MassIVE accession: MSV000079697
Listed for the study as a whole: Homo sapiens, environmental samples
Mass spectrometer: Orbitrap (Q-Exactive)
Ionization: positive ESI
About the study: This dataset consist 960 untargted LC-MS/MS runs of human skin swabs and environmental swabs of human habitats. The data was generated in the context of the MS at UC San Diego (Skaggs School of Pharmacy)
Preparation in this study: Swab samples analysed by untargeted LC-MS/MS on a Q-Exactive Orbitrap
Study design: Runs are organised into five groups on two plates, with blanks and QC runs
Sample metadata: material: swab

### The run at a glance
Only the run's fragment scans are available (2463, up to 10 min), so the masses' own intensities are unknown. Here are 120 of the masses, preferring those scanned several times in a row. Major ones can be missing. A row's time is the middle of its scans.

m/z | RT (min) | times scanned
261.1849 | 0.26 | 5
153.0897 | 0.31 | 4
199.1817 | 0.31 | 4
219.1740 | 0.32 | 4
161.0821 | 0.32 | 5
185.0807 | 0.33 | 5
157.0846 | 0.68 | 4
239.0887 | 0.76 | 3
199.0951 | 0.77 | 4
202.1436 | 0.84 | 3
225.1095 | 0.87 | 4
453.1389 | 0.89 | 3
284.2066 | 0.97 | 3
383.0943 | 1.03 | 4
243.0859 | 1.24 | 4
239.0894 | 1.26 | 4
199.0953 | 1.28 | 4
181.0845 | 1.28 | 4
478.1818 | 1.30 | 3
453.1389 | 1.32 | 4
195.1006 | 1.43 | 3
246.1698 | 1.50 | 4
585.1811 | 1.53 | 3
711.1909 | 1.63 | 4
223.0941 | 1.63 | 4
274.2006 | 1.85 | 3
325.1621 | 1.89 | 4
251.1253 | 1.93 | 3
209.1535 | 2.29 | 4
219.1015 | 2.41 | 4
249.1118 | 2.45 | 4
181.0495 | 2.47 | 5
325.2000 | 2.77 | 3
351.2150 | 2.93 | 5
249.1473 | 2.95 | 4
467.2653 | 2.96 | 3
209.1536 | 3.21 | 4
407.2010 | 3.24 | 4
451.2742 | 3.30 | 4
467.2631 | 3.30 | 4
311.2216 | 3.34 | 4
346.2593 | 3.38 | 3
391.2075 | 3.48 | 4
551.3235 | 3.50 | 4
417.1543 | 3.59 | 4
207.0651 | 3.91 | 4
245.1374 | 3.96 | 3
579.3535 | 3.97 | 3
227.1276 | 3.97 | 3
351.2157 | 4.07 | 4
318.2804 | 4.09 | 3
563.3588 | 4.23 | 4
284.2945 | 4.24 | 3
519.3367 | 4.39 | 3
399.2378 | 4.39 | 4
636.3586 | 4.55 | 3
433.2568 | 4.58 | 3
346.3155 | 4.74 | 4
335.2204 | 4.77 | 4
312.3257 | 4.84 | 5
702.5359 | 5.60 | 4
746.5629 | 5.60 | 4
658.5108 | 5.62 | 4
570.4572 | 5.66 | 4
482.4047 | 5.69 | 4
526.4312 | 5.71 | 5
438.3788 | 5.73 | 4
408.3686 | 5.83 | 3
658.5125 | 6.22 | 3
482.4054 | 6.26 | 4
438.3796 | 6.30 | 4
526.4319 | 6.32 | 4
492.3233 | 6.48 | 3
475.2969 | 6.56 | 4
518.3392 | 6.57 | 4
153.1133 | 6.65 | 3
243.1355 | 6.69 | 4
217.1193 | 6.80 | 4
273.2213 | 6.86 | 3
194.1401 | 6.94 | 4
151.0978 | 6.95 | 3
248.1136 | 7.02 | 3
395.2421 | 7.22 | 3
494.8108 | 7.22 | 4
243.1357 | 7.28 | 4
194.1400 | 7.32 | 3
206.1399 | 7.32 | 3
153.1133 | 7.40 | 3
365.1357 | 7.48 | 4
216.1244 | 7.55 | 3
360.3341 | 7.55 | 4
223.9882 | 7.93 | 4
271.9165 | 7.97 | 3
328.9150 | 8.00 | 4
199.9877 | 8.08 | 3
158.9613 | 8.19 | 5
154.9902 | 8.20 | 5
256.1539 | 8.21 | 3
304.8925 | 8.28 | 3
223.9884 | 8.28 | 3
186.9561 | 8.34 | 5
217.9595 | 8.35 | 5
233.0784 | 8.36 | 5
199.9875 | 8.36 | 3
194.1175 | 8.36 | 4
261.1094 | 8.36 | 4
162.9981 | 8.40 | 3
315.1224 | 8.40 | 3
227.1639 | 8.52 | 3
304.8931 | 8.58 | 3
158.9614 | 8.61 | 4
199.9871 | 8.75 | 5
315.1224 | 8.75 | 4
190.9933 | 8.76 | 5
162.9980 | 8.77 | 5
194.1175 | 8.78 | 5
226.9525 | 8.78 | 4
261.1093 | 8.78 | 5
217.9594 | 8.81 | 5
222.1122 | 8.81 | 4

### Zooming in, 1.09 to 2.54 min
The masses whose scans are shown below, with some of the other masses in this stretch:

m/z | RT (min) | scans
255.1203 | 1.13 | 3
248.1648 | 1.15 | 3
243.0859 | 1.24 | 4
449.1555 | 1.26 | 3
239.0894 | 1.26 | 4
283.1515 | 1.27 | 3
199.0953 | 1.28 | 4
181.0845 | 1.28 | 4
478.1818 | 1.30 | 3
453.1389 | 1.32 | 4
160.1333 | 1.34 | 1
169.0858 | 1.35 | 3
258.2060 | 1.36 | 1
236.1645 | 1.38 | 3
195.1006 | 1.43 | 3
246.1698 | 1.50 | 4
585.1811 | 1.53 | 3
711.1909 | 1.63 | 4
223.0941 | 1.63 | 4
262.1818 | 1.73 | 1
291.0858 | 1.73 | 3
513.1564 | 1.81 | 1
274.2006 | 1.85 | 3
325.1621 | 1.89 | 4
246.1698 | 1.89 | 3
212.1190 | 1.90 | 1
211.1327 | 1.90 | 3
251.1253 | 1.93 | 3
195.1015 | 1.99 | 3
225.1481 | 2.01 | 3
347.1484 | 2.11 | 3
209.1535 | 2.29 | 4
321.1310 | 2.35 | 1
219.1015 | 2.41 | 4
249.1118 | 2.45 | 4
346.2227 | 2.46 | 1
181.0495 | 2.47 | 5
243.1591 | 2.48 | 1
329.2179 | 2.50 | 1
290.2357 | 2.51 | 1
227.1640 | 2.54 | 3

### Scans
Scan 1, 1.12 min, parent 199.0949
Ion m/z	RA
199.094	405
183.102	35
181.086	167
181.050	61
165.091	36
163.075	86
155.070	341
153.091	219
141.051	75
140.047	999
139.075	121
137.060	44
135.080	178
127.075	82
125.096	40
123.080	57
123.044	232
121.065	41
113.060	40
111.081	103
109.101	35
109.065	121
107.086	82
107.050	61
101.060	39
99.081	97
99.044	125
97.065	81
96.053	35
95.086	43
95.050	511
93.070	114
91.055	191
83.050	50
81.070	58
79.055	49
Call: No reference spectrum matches. Formula: undetermined. Losses from the precursor: H2O to 181.086, CH2O2 to 153.091. Fragments with one fitting formula: 155.070 C8H11O3+, 127.075 C7H11O2+, 123.044 C7H7O2+, 111.081 C7H11O+, 109.065 C7H9O+, 107.086 C8H11+, 107.050 C7H7O+, 99.081 C6H11O+, 99.044 C5H7O2+, 97.065 C6H9O+, 95.050 C6H7O+, 91.055 C7H7+.

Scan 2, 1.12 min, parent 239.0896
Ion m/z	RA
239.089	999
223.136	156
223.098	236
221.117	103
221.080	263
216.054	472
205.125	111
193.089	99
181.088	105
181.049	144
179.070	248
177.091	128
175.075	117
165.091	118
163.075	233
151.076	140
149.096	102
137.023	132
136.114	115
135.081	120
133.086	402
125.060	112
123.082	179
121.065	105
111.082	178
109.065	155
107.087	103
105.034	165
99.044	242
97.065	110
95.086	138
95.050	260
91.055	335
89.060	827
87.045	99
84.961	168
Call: Ion formula probably C10H16NaO5+. This scan alone may not settle the call.
Annotated peaks:
- 239.089 precursor
- 179.070 C10H11O3+
- 165.091 C10H13O2+
- 163.075 C10H11O2+
- 151.076 C9H11O2+
- 137.023 C7H5O3+
- 133.086 C6H13O3+
- 125.060 C7H9O2+
- 121.065 C8H9O+
- 109.065 C7H9O+
- 105.034 C7H5O+
- 99.044 C5H7O2+
- 97.065 C6H9O+
- 95.086 C7H11+
- 95.050 C6H7O+
- 91.055 C7H7+
- 89.060 C4H9O2+
- 87.045 C4H7O2+

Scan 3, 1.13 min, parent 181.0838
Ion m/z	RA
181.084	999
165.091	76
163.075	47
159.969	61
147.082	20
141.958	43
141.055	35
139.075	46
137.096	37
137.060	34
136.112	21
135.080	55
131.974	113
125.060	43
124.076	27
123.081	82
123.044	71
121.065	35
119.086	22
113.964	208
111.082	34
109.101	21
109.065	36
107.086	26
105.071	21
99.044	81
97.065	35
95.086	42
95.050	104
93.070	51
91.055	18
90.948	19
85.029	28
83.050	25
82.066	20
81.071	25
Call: Ion formula probably C8H14NaO3+. This spectrum alone may not be enough to confirm it.

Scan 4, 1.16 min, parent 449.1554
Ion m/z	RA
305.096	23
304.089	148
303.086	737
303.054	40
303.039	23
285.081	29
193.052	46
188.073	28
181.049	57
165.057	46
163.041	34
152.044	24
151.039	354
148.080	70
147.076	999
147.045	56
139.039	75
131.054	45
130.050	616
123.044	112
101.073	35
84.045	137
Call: Likely formula C21H24N2O9 ([M+H]+, ion C21H25N2O9+).
Annotated peaks:
- 303.086 C16H15O6+
- 181.049 C9H9O4+
- 151.039 C8H7O3+
- 147.076 C5H11N2O3+
- 147.045 C9H7O2+
- 139.039 C7H7O3+
- 130.050 C5H8NO3+
- 123.044 C7H7O2+
- 84.045 C4H6NO+
Possible structures for C21H24N2O9 [M+H]+ (probability):
- NC(=O)CCC(NCc1c(O)cc(O)c2c1OC(c1ccc(O)c(O)c1)C(O)C2)C(=O)O (in silico), p=0.15
- other, p=0.85

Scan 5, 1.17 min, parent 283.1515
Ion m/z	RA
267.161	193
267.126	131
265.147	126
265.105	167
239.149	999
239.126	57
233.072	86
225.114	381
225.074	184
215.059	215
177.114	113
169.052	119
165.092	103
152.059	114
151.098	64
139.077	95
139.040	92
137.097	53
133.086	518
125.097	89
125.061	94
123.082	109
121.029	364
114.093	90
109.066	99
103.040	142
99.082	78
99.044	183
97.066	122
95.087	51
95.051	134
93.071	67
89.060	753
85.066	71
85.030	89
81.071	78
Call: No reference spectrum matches. Formula: undetermined. Fragments with one fitting formula: 151.098 C7H11N4+, 133.086 C6H13O3+, 99.044 C5H7O2+, 89.060 C4H9O2+.

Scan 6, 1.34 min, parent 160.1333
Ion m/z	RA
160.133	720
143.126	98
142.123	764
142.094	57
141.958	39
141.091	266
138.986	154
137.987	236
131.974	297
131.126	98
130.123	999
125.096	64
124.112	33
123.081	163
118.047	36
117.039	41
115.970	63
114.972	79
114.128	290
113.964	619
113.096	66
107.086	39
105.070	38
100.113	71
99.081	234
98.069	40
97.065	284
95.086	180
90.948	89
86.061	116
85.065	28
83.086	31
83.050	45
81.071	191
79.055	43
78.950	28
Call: Composition C8H18NO2+; not identified further.
Annotated peaks:
- 160.133 precursor
- 142.123 C8H16NO+ (H2O lost)
- 130.123 C7H16NO+ (CH2O lost)
- 114.128 C7H16N+ (CH2O2 lost)
- 113.096 C7H13O+ (CH5NO lost)
- 100.113 C6H14N+ (C2H4O2 lost)
- 99.081 C6H11O+ (C2H7NO lost)
- 97.065 C6H9O+
- 95.086 C7H11+
- 86.061 C4H8NO+ (C4H10O lost)
- 83.050 C5H7O+
- 81.071 C6H9+
- 79.055 C6H7+

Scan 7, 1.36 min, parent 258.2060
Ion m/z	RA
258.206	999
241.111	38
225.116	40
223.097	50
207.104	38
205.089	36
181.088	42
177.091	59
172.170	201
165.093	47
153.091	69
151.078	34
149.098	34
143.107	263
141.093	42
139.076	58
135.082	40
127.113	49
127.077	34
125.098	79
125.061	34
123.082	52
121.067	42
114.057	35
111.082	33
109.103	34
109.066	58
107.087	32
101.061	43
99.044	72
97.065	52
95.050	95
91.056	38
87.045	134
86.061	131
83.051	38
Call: Ion formula probably C14H28NO3+.

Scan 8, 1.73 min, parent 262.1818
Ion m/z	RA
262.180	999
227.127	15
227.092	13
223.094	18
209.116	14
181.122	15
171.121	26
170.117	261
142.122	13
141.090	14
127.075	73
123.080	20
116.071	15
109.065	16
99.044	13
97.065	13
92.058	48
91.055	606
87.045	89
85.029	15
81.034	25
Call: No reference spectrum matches. Formula: undetermined. Fragments with one fitting formula: 170.117 C9H16NO2+, 127.075 C7H11O2+, 91.055 C7H7+, 87.045 C4H7O2+.

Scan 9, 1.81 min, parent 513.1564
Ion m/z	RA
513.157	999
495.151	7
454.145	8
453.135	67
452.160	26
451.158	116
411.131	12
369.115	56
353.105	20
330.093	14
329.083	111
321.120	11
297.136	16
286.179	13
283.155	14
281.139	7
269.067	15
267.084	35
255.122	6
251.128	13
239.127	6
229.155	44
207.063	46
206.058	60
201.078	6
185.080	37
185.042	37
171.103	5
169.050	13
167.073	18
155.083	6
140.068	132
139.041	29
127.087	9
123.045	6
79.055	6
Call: Likely formula C21H30O13 ([M+Na]+, ion C21H30NaO13+).
Annotated peaks:
- 513.157 precursor
- 453.135 C19H26NaO11+ (C2H4O2 lost)
- 451.158 C20H28NaO10+ (CH2O3 lost)
- 369.115 C15H22NaO9+
- 353.105 C11H22NaO11+
- 329.083 C12H18NaO9+
- 281.139 C15H21O5+
- 267.084 C11H16NaO6+
- 251.128 C14H19O4+
- 239.127 C13H19O4+
- 207.063 C9H12NaO4+
- 206.058 C11H10O4+•
- 185.080 C9H13O4+
- 185.042 C6H10NaO5+
- 169.050 C8H9O4+
- 123.045 C7H7O2+
Possible structures for C21H30O13 [M+Na]+ (probability):
- COc1cc(CO)cc(OC)c1OC1OC(COC(=O)CC(C)(O)CC(=O)O)C(O)C(O)C1O (in silico), p=0.15
- COc1cc(OC2OC(COC(=O)CC(C)(O)CC(=O)O)C(O)C(O)C2O)cc(OC)c1OC (in silico), p=0.06
- other, p=0.79

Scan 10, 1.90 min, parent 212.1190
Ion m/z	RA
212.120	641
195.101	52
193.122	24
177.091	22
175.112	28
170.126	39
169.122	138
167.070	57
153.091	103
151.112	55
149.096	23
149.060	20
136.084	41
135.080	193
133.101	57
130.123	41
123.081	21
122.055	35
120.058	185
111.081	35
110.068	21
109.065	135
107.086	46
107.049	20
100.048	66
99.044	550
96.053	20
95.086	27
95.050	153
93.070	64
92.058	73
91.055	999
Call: Ion formula probably C12H19ClN+.
Annotated peaks:
- 212.120 precursor
- 133.101 C10H13+ (C2H6ClN lost)
- 120.058 C5H11ClN+ (C7H8 lost)
- 107.086 C8H11+
- 93.070 C7H9+
- 91.055 C7H7+
Possible structures for C12H19ClN [M]+ (probability):
- C[N+](C)(CCCCl)Cc1ccccc1 (in silico), p=0.18
- benzyl-(2-chloroethyl)-ethyl-methylazanium, CC[N+](C)(CCCl)Cc1ccccc1, p=0.05
- other, p=0.77

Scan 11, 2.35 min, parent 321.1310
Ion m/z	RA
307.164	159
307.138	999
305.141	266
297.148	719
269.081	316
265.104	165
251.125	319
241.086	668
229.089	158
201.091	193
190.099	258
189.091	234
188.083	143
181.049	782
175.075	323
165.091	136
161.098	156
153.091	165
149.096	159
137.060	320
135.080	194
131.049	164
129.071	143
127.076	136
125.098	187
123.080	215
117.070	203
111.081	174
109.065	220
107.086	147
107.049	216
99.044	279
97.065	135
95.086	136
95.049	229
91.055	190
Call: Ion formula probably C15H22NaO6+. This ion alone may not settle the call.
Annotated peaks:
- 265.104 C12H18NaO5+ (C3H4O lost)
- 251.125 C12H20NaO4+ (C3H2O2 lost)
- 201.091 C13H13O2+
- 190.099 C12H14O2+•
- 189.091 C12H13O2+
- 188.083 C12H12O2+•
- 181.049 C9H9O4+
- 175.075 C11H11O2+
- 165.091 C10H13O2+
- 153.091 C9H13O2+
- 137.060 C8H9O2+
- 131.049 C9H7O+
- 127.076 C7H11O2+
- 117.070 C9H9+
- 111.081 C7H11O+
- 109.065 C7H9O+
- 107.086 C8H11+
- 107.049 C7H7O+
- 99.044 C5H7O2+
- 97.065 C6H9O+
- 95.086 C7H11+
- 95.049 C6H7O+
- 91.055 C7H7+

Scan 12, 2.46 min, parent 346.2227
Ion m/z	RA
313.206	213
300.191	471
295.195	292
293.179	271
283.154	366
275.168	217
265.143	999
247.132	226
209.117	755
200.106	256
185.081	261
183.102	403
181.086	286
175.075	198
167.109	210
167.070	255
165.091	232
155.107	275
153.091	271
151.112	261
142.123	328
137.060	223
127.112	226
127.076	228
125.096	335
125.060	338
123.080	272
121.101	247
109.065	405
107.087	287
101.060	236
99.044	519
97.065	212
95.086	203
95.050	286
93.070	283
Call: Ion formula probably C17H32NO6+. This scan alone may not settle the call.
Annotated peaks:
- 283.154 C15H23O5+
- 265.143 C15H21O4+
- 247.132 C15H19O3+
- 185.081 C9H13O4+
- 183.102 C10H15O3+
- 181.086 C10H13O3+
- 175.075 C11H11O2+
- 167.070 C9H11O3+
- 165.091 C10H13O2+
- 155.107 C9H15O2+
- 153.091 C9H13O2+
- 151.112 C10H15O+
- 142.123 C8H16NO+
- 137.060 C8H9O2+
- 127.112 C8H15O+
- 127.076 C7H11O2+
- 125.060 C7H9O2+
- 109.065 C7H9O+
- 101.060 C5H9O2+
- 99.044 C5H7O2+
- 97.065 C6H9O+
- 95.086 C7H11+
- 95.050 C6H7O+
- 93.070 C7H9+

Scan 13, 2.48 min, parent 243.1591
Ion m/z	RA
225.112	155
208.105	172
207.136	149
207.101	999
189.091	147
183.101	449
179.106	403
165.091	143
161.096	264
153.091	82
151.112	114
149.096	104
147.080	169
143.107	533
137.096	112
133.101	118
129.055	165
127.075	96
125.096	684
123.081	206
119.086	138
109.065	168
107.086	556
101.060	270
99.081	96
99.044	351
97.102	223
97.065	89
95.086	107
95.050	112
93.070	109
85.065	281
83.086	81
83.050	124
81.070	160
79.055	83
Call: Likely formula C13H22O4 ([M+H]+, ion C13H23O4+).
Annotated peaks:
- 183.101 C10H15O3+ (C3H8O lost)
- 179.106 C11H15O2+
- 165.091 C10H13O2+
- 161.096 C11H13O+
- 153.091 C9H13O2+ (C4H10O2 lost)
- 151.112 C10H15O+ (C3H8O3 lost)
- 147.080 C10H11O+
- 143.107 C8H15O2+
- 137.096 C9H13O+
- 133.101 C10H13+
- 129.055 C6H9O3+
- 127.075 C7H11O2+
- 119.086 C9H11+
- 109.065 C7H9O+
- 107.086 C8H11+
- 101.060 C5H9O2+
- 99.081 C6H11O+
- 99.044 C5H7O2+
- 97.102 C7H13+
- 97.065 C6H9O+
- 95.086 C7H11+
- 95.050 C6H7O+
- 93.070 C7H9+
- 85.065 C5H9O+
- 83.086 C6H11+
- 83.050 C5H7O+
- 81.070 C6H9+
- 79.055 C6H7+

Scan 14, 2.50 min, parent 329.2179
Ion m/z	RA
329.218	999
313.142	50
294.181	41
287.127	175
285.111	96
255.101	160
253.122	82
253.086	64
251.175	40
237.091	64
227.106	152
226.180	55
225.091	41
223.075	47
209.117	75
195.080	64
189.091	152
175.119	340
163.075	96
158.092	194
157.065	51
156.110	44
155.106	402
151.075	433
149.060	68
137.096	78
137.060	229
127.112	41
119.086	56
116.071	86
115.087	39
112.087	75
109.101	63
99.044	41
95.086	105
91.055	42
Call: Likely formula C15H28N4O4 ([M+H]+, ion C15H29N4O4+). This scan alone may not settle the call.
Annotated peaks:
- 329.218 precursor
- 294.181 C15H24N3O3+ (H2O + NH3 lost)
- 251.175 C14H23N2O2+ (CH6N2O2 lost)
- 226.180 C13H24NO2+
- 209.117 C12H17O3+
- 189.091 C12H13O2+
- 175.119 C6H15N4O2+
- 163.075 C10H11O2+
- 158.092 C6H12N3O2+
- 157.065 C11H9O+
- 155.106 C9H15O2+
- 151.075 C9H11O2+
- 149.060 C9H9O2+
- 137.096 C9H13O+
- 137.060 C8H9O2+
- 127.112 C8H15O+
- 119.086 C9H11+
- 116.071 C5H10NO2+
- 115.087 C5H11N2O+
- 112.087 C5H10N3+
- 109.101 C8H13+
- 99.044 C5H7O2+
- 95.086 C7H11+
- 91.055 C7H7+

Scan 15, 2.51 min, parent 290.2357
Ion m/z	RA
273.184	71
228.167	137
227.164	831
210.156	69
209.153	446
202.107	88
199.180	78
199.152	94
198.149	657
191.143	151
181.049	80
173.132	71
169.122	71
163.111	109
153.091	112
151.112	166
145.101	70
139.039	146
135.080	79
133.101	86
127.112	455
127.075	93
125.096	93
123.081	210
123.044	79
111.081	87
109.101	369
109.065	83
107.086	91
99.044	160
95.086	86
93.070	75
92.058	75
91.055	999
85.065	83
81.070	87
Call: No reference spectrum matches. Formula: undetermined. Fragments with one fitting formula: 85.065 C5H9O+, 81.070 C6H9+.

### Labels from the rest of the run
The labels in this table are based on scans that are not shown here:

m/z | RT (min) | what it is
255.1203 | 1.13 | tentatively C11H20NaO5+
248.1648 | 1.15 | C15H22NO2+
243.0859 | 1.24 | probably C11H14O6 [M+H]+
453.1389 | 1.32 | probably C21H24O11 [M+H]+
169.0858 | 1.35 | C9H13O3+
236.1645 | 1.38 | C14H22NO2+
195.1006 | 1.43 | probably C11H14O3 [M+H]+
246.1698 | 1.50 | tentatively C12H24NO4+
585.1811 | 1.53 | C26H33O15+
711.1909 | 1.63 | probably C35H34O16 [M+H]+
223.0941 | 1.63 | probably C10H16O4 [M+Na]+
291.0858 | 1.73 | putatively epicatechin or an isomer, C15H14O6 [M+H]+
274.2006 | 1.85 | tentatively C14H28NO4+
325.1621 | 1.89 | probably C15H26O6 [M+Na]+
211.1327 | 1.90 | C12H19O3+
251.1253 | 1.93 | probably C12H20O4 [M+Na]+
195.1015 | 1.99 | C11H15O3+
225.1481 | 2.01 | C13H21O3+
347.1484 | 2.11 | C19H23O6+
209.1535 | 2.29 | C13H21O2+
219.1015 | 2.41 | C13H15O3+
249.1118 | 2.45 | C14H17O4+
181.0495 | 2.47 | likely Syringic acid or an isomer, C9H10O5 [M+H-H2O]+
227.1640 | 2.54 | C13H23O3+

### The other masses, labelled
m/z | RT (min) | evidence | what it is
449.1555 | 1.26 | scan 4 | probably C21H24N2O9 [M+H]+
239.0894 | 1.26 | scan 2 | tentatively C10H16NaO5+
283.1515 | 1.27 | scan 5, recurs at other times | unlabelled (perhaps background, or a peak's tail)
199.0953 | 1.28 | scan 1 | unlabelled
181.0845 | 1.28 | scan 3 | tentatively C8H14NaO3+
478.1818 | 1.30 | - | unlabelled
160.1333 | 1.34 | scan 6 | C8H18NO2+
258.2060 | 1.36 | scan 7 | tentatively C14H28NO3+
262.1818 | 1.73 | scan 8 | unlabelled
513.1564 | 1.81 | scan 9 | probably C21H30O13 [M+Na]+
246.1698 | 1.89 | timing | probably [M+NH4]+ of the molecule that gives 251.1253 (C12H20O4)
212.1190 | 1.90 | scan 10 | tentatively C12H19ClN+
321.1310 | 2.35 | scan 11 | tentatively C15H22NaO6+
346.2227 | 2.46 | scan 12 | tentatively C17H32NO6+
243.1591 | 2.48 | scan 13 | probably C13H22O4 [M+H]+
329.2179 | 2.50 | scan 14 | probably C15H28N4O4 [M+H]+
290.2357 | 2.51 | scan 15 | unlabelled

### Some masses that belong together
- At 1.93 min, 2 masses probably come from one molecule, C12H20O4: 251.1253 [M+Na]+ and 246.1698 [M+NH4]+.